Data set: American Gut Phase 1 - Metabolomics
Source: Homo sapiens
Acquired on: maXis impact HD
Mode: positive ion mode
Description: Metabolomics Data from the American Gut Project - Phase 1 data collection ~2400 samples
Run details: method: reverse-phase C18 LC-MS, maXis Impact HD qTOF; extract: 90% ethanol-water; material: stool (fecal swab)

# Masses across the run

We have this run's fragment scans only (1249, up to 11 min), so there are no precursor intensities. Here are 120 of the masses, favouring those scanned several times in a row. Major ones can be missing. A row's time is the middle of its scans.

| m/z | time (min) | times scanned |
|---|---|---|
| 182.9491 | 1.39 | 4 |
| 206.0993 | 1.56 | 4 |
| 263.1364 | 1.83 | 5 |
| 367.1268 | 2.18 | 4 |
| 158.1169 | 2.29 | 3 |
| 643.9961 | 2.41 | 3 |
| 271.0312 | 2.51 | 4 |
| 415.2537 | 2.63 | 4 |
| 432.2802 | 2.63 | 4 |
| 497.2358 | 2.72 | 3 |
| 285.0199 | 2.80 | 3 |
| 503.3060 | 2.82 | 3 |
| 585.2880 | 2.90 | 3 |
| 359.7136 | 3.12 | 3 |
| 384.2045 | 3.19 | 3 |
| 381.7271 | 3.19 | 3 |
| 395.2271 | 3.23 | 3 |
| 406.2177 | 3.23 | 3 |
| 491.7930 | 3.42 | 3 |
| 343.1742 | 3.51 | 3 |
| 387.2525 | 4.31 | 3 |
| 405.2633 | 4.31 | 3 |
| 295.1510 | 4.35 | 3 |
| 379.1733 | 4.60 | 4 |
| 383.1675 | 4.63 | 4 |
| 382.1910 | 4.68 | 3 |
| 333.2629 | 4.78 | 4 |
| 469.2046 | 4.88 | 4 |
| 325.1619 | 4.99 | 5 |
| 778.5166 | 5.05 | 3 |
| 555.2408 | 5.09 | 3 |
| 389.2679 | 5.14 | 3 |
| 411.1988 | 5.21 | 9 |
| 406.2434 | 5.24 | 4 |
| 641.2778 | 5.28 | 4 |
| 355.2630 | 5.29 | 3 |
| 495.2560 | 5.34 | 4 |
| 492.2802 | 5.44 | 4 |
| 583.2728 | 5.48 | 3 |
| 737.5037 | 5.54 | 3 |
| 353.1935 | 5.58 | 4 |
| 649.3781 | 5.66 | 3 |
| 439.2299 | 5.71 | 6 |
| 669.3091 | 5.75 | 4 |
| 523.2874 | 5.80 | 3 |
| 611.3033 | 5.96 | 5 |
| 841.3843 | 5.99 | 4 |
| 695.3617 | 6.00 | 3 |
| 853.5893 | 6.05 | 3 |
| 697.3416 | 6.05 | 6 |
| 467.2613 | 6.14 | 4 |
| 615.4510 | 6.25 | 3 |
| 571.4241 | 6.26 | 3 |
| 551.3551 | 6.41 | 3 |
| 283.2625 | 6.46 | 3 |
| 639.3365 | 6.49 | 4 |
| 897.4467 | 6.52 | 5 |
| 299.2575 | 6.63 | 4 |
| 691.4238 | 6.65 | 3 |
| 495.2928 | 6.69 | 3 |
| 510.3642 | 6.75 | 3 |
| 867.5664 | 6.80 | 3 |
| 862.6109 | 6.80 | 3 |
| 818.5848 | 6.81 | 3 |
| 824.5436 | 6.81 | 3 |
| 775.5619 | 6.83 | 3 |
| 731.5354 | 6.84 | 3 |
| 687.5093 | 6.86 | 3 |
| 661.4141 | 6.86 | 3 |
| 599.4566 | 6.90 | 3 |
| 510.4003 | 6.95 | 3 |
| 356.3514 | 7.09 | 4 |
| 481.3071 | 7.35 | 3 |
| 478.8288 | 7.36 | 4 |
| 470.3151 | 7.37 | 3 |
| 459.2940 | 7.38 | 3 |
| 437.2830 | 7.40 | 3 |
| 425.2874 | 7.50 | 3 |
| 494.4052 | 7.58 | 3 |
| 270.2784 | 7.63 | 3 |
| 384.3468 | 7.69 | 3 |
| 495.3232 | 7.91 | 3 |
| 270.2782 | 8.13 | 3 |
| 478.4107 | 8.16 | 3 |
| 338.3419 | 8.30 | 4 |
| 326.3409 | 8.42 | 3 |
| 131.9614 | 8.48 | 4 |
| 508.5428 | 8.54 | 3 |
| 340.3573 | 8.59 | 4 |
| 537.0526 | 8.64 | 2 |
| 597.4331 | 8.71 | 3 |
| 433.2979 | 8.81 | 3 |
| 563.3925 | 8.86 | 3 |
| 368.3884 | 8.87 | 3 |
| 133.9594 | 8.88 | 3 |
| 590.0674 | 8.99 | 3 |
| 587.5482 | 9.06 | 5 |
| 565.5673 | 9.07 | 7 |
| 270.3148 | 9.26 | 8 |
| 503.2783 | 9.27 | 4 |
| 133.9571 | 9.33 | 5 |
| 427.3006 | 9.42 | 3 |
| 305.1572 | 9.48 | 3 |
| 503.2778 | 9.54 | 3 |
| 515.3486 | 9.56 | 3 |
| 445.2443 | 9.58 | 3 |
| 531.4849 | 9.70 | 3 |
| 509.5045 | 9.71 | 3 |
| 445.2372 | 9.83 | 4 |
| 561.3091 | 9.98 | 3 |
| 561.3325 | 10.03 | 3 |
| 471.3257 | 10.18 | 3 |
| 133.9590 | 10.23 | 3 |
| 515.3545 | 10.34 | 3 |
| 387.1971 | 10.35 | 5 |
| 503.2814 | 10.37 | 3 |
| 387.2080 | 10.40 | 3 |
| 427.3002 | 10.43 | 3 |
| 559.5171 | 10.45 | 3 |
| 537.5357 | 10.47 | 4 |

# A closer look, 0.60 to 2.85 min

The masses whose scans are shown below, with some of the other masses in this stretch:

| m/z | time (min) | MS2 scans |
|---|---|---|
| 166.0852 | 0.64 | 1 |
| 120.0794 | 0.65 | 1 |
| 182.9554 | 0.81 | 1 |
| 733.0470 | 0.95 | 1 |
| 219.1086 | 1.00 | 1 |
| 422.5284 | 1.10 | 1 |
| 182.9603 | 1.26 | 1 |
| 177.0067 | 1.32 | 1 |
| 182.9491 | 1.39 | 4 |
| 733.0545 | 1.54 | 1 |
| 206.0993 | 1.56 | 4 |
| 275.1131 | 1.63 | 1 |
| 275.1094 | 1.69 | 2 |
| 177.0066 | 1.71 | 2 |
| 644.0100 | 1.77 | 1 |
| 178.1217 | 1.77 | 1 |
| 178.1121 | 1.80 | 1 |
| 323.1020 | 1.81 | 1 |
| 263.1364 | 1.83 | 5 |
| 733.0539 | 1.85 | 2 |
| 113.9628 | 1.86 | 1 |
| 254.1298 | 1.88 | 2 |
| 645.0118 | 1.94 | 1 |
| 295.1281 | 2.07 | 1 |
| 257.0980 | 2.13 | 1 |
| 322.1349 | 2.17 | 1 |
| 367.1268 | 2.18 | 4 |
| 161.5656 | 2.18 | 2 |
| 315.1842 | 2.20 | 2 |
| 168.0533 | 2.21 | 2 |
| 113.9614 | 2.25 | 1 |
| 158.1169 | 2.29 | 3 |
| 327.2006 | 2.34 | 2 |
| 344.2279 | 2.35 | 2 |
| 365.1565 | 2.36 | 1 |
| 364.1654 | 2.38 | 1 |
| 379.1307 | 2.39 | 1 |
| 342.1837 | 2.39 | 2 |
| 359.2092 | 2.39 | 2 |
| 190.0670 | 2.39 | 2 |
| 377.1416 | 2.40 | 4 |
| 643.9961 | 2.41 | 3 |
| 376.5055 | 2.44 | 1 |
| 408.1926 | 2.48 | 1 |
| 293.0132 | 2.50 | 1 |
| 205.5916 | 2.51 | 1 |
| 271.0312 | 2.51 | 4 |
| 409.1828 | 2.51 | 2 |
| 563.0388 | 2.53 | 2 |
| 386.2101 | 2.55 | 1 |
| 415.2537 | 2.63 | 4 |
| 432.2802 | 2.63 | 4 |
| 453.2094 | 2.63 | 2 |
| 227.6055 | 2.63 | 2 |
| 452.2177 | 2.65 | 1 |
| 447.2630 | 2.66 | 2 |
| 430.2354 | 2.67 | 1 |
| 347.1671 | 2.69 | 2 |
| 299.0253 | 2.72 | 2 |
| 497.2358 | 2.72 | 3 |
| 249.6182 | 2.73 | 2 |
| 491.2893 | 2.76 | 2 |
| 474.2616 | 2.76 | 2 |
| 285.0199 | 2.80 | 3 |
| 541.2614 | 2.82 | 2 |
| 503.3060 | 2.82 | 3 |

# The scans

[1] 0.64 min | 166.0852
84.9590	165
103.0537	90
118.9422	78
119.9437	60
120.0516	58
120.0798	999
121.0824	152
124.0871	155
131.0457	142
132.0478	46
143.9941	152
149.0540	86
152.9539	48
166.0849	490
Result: C9H12NO2+; most likely C9H11NO2 as [M+H]+. No structure assigned. A better scan would help confirm this.
Annotated peaks:
  103.0537 C8H7+ (loss of CH5NO2)
  120.0798 C8H10N+ (loss of CH2O2)
  166.0849 C9H12NO2+ precursor
Ranked candidates:
  Phenylalanine, NC(Cc1ccccc1)C(=O)O as [M+H]+ (24%)
  Cinnamic acid, O=C(O)C=Cc1ccccc1 as [M+NH4]+ (5%)
  not listed (71%)

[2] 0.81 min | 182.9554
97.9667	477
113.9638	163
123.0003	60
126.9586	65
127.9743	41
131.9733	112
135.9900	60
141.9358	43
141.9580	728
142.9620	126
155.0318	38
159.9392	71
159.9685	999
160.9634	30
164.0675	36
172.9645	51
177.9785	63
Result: Likely inorganic or metal-containing ion.

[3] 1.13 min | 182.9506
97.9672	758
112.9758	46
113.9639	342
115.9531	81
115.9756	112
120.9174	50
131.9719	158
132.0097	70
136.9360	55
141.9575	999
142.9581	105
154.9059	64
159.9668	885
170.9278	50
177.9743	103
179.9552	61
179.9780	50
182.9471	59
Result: Likely inorganic or metal-containing ion.

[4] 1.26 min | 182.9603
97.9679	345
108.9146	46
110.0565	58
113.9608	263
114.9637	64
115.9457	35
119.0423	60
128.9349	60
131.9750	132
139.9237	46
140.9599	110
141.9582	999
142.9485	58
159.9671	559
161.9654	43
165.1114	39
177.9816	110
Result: Likely inorganic or metal-containing ion.

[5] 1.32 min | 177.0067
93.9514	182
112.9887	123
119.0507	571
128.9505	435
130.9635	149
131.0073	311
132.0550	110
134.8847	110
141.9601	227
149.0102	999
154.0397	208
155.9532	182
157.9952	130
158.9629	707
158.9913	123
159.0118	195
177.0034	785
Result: Likely metal adduct ion. A better scan would help confirm this.

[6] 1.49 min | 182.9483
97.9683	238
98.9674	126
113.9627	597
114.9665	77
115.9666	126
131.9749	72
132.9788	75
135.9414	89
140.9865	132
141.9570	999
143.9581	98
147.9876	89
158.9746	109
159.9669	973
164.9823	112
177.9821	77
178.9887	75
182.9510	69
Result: Likely inorganic or metal-containing ion.

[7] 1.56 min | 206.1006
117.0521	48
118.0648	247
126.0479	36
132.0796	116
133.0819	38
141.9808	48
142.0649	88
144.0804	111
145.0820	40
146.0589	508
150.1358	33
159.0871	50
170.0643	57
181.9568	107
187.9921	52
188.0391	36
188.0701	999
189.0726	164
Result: Small ions: 144.0804 C10H10N+, 118.0648 C8H8N+. Formula: undetermined. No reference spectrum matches.

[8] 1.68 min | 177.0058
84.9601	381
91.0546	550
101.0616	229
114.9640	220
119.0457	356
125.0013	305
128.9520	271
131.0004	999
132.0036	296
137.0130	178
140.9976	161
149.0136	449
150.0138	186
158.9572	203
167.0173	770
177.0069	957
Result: Likely metal adduct ion. A better scan would help confirm this.

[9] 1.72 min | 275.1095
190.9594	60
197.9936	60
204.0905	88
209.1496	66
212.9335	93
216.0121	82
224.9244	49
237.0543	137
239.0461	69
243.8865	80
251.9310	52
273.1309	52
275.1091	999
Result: Tentative composition C10H20NaO7+. Another ion of the same compound would help confirm this.

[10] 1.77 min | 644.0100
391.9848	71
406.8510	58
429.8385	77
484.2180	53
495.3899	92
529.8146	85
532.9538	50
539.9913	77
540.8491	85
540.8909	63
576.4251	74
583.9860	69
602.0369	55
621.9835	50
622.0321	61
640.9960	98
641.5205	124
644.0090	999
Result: Likely inorganic or metal-containing ion.

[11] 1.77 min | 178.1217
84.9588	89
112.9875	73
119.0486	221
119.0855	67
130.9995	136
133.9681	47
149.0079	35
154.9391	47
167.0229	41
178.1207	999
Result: Losses from the precursor: C3H9N to 119.0486. Small ions: 119.0855 C9H11+. Formula: undetermined. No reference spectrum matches.

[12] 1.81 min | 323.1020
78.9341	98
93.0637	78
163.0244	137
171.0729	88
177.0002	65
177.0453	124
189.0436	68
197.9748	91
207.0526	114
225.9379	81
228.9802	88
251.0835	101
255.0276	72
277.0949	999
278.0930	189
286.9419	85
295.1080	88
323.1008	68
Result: Tentative composition C18H15N2O4+. A better scan would help confirm this.
Annotated peaks:
  207.0526 C10H9NO4+•
  277.0949 C17H13N2O2+ (loss of CH2O2)
  295.1080 C17H15N2O3+ (loss of CO)
  323.1008 C18H15N2O4+ precursor

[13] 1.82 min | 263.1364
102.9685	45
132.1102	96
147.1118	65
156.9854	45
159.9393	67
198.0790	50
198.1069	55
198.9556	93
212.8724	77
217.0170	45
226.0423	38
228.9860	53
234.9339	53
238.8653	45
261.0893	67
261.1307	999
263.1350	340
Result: Tentative composition C12H20N2NaO3+. Another ion of the same compound would help confirm this.

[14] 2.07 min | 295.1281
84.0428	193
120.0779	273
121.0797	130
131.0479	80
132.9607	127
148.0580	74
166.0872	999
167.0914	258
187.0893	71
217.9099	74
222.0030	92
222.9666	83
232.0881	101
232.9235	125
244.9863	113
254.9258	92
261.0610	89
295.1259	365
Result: Composition C14H19N2O5+; not identified further.

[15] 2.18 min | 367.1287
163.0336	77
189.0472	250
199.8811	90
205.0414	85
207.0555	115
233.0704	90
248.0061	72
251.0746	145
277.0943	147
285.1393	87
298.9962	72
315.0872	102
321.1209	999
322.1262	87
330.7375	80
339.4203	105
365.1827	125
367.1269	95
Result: Tentative composition C20H19N2O5+.
Annotated peaks:
  207.0555 C13H7N2O+
  233.0704 C15H9N2O+
  277.0943 C14H15NO5+•
  315.0872 C20H13NO3+•
  321.1209 C19H17N2O3+ (loss of CH2O2)
  367.1269 C20H19N2O5+ precursor
Ranked candidates for C20H18N2O5 [M+H]+:
  N-{[2-(3,4-dimethoxyphenyl)quinolin-4-yl]carbonyl}glycine, COc1ccc(-c2cc(C(=O)NCC(=O)O)c3ccccc3n2)cc1OC (10%)
  not listed (90%)

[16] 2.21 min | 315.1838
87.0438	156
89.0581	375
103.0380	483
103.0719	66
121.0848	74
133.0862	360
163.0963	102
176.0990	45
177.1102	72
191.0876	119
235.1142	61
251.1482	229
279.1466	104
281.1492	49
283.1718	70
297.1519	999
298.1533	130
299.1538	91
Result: Reads as magnesium adduct ion (MgC15H31O3S+).

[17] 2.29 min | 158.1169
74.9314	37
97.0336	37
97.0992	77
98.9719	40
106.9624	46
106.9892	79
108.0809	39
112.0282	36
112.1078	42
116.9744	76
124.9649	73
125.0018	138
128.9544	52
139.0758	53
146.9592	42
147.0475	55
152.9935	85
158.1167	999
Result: Composition C8H16NO2+; not identified further. A better scan would help confirm this.

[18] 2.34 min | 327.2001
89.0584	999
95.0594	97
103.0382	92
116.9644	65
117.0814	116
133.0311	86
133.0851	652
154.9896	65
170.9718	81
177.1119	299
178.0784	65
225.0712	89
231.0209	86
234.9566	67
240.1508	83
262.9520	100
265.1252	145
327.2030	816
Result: Tentative composition C14H31O8+.

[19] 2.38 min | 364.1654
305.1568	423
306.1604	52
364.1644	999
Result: Tentative composition C21H22N3O3+. A better scan would help confirm this.

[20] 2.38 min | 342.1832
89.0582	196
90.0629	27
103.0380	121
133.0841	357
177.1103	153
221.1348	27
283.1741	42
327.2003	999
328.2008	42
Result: Reads as magnesium adduct ion (MgC18H28N3S+).

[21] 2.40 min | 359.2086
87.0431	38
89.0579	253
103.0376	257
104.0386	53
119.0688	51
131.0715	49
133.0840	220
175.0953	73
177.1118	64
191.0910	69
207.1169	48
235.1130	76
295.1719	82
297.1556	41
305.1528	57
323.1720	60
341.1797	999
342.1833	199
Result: Reads as magnesium adduct ion (MgC17H35O4S+).

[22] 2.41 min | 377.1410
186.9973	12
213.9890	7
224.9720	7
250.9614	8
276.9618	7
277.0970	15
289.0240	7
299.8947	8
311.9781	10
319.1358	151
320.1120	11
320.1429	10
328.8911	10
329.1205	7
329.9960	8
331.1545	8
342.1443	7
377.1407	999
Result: Tentative composition C14H26NaO10+. A better scan would help confirm this.
Annotated peaks:
  319.1358 C12H24NaO8+ (loss of C2H2O2)
  329.1205 C13H22NaO8+ (loss of CH4O2)
  377.1407 C14H26NaO10+ precursor

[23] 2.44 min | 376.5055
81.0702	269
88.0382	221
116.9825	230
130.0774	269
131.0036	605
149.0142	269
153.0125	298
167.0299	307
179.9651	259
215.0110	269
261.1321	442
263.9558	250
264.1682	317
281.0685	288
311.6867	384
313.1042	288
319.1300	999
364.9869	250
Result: Small ions: 88.0382 C3H6NO2+, 81.0702 C6H9+. Formula: undetermined. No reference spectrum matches.

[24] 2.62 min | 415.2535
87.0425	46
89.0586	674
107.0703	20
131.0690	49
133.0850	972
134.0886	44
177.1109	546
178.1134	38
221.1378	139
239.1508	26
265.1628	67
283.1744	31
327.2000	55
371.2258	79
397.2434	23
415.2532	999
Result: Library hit: Nonaethylene glycol; C18H38O10; [M+H]+; C(COCCOCCOCCOCCOCCO)OCCOCCOCCO.
Annotated peaks:
  89.0586 C4H9O2+ from *CCOCCO
  107.0703 C4H11O3+ from *OCCOCCO
  133.0850 C6H13O3+ from *CCOCCOCCO
  177.1109 C8H17O4+ from *CCOCCOCCOCCO
  221.1378 C10H21O5+ from *CCOCCOCCOCCOCCO
  265.1628 C12H25O6+ from *CCOCCOCCOCCOCCOCCO
  283.1744 C12H27O7+ from *OCCOCCOCCOCCOCCOCCO
  327.2000 C14H31O8+ from *OCCOCCOCCOCCOCCOCCOCCO
  371.2258 C16H35O9+ (loss of C2H4O)
  397.2434 C18H37O9+ (loss of H2O)
  415.2532 C18H39O10+ precursor

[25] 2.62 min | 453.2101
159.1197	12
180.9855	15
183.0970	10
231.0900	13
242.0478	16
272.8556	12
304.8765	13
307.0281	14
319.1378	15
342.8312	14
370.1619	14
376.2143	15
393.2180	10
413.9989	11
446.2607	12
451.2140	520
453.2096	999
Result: Appears at about the same time as scan 24, and the two masses fit one molecule, C18H38O10, as [M+H]+ there and [M+K]+ here. That would make the ion C18H38KO10+.

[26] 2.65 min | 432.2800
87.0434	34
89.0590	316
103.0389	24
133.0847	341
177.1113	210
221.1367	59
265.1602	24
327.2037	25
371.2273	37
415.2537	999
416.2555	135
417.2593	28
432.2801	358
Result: Elutes with scan 24, and the two masses fit one molecule, C18H38O10, as [M+H]+ there and [M+NH4]+ here. Likely Nonaethylene glycol, OCCOCCOCCOCCOCCOCCOCCOCCOCCO (C18H38O10, [M+NH4]+).
Annotated peaks:
  89.0590 C4H9O2+ from *CCOCCO
  133.0847 C6H13O3+ from *CCOCCOCCO
  177.1113 C8H17O4+ from *CCOCCOCCOCCO
  221.1367 C10H21O5+ from *CCOCCOCCOCCOCCO
  415.2537 C18H39O10+ (loss of NH3)
  432.2801 C18H42NO10+ precursor
Ranked candidates for C18H38O10 [M+NH4]+:
  Nonaethylene glycol, OCCOCCOCCOCCOCCOCCOCCOCCOCCO (87%)
  not listed (13%)

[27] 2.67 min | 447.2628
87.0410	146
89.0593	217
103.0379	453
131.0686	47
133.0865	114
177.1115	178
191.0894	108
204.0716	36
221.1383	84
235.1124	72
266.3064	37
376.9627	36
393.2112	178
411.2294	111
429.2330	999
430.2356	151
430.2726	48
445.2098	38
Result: Small ions: 133.0865 C6H13O3+, 103.0379 C4H7O3+, 89.0593 C4H9O2+. Commonly read as 89.0593 (polyethylene glycol unit), though other structures fit. Formula: undetermined. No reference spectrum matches.

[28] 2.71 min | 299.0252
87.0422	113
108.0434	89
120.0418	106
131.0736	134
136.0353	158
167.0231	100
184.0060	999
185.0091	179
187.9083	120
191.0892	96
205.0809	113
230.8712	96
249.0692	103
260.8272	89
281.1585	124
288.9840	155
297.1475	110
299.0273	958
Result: Tentative composition C10H11N4O3S2+. A better scan would help confirm this.
Annotated peaks:
  108.0434 C6H6NO+
  120.0418 C5H4N4+•
  131.0736 C9H9N+•
  184.0060 C7H6NO3S+
  299.0273 C10H11N4O3S2+ precursor
Ranked candidates for C10H10N4O3S2 [M+H]+:
  Cc1nnc(NS(=O)(=O)c2ccc(NC=O)cc2)s1 (in silico) (8%)
  4-[(5-methyl-1,3,4-thiadiazol-2-yl)sulfamoyl]benzamide, Cc1nnc(NS(=O)(=O)c2ccc(C(N)=O)cc2)s1 (3%)
  not listed (89%)

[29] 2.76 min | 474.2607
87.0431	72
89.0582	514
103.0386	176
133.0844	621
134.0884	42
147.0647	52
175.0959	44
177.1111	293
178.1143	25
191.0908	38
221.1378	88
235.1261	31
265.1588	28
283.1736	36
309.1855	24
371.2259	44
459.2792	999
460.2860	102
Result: Small ions: 103.0386 C4H7O3+, 87.0431 C4H7O2+. Formula: undetermined. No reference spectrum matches.

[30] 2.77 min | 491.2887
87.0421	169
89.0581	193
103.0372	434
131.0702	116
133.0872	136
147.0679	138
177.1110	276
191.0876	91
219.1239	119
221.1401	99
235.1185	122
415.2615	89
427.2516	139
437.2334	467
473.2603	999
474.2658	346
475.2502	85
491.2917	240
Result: Tentative composition C28H44O5P+. The call may need more than this one scan. Some main peaks are unassigned, so the spectrum may be mixed.

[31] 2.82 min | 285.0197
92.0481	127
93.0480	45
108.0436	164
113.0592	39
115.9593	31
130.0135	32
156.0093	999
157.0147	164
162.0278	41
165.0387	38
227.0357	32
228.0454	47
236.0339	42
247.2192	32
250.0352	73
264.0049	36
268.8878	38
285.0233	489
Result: Tentatively Sulfachloropyridazine, Nc1ccc(S(=O)(=O)Nc2ccc(Cl)nn2)cc1 (C10H9ClN4O2S, [M+H]+). Class: Benzene and substituted derivatives. A better scan would help confirm this.
Annotated peaks:
  108.0436 C6H6NO+
  156.0093 C4H4N4OS+•
  285.0233 C10H10ClN4O2S+ precursor
Ranked candidates for C10H9ClN4O2S [M+H]+:
  Sulfachloropyridazine, Nc1ccc(S(=O)(=O)Nc2ccc(Cl)nn2)cc1 (53%)
  Sulfaclozine, Nc1ccc(S(=O)(=O)Nc2cncc(Cl)n2)cc1 (32%)
  not listed (15%)

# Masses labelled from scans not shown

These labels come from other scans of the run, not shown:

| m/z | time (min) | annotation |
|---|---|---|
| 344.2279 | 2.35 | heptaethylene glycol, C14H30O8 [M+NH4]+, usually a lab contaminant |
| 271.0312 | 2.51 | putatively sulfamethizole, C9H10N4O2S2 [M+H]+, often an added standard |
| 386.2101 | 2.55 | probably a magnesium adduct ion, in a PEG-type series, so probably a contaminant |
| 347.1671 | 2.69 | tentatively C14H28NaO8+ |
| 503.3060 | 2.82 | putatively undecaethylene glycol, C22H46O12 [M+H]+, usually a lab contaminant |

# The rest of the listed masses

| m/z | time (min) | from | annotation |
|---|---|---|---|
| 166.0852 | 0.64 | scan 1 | probably C9H11NO2 [M+H]+ |
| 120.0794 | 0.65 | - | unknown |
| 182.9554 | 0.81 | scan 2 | probably an inorganic or metal-containing ion |
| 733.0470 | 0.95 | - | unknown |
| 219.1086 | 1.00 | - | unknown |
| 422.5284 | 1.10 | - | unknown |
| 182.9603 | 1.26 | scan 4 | probably an inorganic or metal-containing ion |
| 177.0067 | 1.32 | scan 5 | probably a metal adduct ion |
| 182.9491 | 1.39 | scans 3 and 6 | probably an inorganic or metal-containing ion |
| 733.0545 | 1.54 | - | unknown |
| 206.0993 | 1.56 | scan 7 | unknown |
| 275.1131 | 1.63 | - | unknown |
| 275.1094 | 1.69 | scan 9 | tentatively C10H20NaO7+ |
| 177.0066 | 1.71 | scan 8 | probably a metal adduct ion |
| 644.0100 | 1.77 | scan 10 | probably an inorganic or metal-containing ion |
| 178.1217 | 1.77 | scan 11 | unknown |
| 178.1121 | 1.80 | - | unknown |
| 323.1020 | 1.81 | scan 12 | tentatively C18H15N2O4+ |
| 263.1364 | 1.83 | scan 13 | tentatively C12H20N2NaO3+ |
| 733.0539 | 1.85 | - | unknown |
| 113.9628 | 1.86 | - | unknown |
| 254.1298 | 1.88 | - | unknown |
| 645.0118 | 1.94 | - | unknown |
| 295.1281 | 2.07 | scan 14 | probably C14H19N2O5+ |
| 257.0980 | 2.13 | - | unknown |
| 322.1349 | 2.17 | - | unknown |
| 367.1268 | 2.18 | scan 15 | tentatively C20H19N2O5+ |
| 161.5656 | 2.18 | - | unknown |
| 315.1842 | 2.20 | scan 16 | probably a magnesium adduct ion, in a PEG-type series, so probably a contaminant |
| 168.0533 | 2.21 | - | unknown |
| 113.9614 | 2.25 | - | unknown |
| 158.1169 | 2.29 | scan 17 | probably C8H16NO2+ |
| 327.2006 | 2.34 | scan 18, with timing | probably [M+H]+ of the molecule that gives 344.2279 (heptaethylene glycol), usually a lab contaminant |
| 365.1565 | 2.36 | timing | probably [M+K]+ of the molecule that gives 344.2279 (heptaethylene glycol), usually a lab contaminant |
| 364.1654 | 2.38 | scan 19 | tentatively C21H22N3O3+ |
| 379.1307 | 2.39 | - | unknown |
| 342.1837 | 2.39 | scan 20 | probably a magnesium adduct ion, in a PEG-type series, so probably a contaminant |
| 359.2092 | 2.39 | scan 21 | probably a magnesium adduct ion, in a PEG-type series, so probably a contaminant |
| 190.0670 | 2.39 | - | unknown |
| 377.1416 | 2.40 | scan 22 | tentatively C14H26NaO10+ |
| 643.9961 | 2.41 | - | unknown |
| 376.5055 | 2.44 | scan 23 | unknown |
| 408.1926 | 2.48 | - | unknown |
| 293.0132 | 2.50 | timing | probably [M+Na]+ of the molecule that gives 271.0312 (putatively sulfamethizole), often an added standard |
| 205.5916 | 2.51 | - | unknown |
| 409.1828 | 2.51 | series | likely an ethoxylated polymer, one of a series 44.026 Da apart in neutral mass |
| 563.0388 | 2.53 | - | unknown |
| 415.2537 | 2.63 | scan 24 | putatively Nonaethylene glycol, C18H38O10 [M+H]+, usually a lab contaminant |
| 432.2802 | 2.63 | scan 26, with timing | probably [M+NH4]+ of the molecule that gives 415.2537 (putatively Nonaethylene glycol), usually a lab contaminant |
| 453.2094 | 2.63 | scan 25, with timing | probably [M+K]+ of the molecule that gives 415.2537 (putatively Nonaethylene glycol), usually a lab contaminant |
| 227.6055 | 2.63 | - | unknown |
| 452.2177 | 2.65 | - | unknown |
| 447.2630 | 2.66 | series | likely an ethoxylated polymer, one of a series 44.026 Da apart in neutral mass |
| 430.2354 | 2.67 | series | likely an ethoxylated polymer, one of a series 44.026 Da apart in neutral mass |
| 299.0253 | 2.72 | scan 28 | tentatively C10H11N4O3S2+ |
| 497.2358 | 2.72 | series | likely an ethoxylated polymer, one of a series 44.026 Da apart in neutral mass |
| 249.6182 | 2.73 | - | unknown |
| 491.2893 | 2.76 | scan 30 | tentatively C28H44O5P+ (the spectrum may be mixed), in a PEG-type series, so probably a contaminant |
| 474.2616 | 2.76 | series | likely an ethoxylated polymer, one of a series 44.026 Da apart in neutral mass |
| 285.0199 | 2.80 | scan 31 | tentatively Sulfachloropyridazine, C10H9ClN4O2S [M+H]+, often an added standard |
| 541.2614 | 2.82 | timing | probably [M+K]+ of the molecule that gives 503.3060 (putatively undecaethylene glycol), usually a lab contaminant |

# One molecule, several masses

- At 2.35 min, 3 masses probably come from one molecule, heptaethylene glycol (C14H30O8), usually a lab contaminant: 344.2279 [M+NH4]+, 327.2006 [M+H]+ and 365.1565 [M+K]+.
- At 2.51 min, 2 masses probably come from one molecule, putatively sulfamethizole (C9H10N4O2S2), often an added standard: 271.0312 [M+H]+ and 293.0132 [M+Na]+.
- At 2.63 min, 3 masses probably come from one molecule, putatively Nonaethylene glycol (C18H38O10), usually a lab contaminant: 415.2537 [M+H]+, 432.2802 [M+NH4]+ and 453.2094 [M+K]+.
- At 2.82 min, 2 masses probably come from one molecule, putatively undecaethylene glycol (C22H46O12), usually a lab contaminant: 503.3060 [M+H]+ and 541.2614 [M+K]+.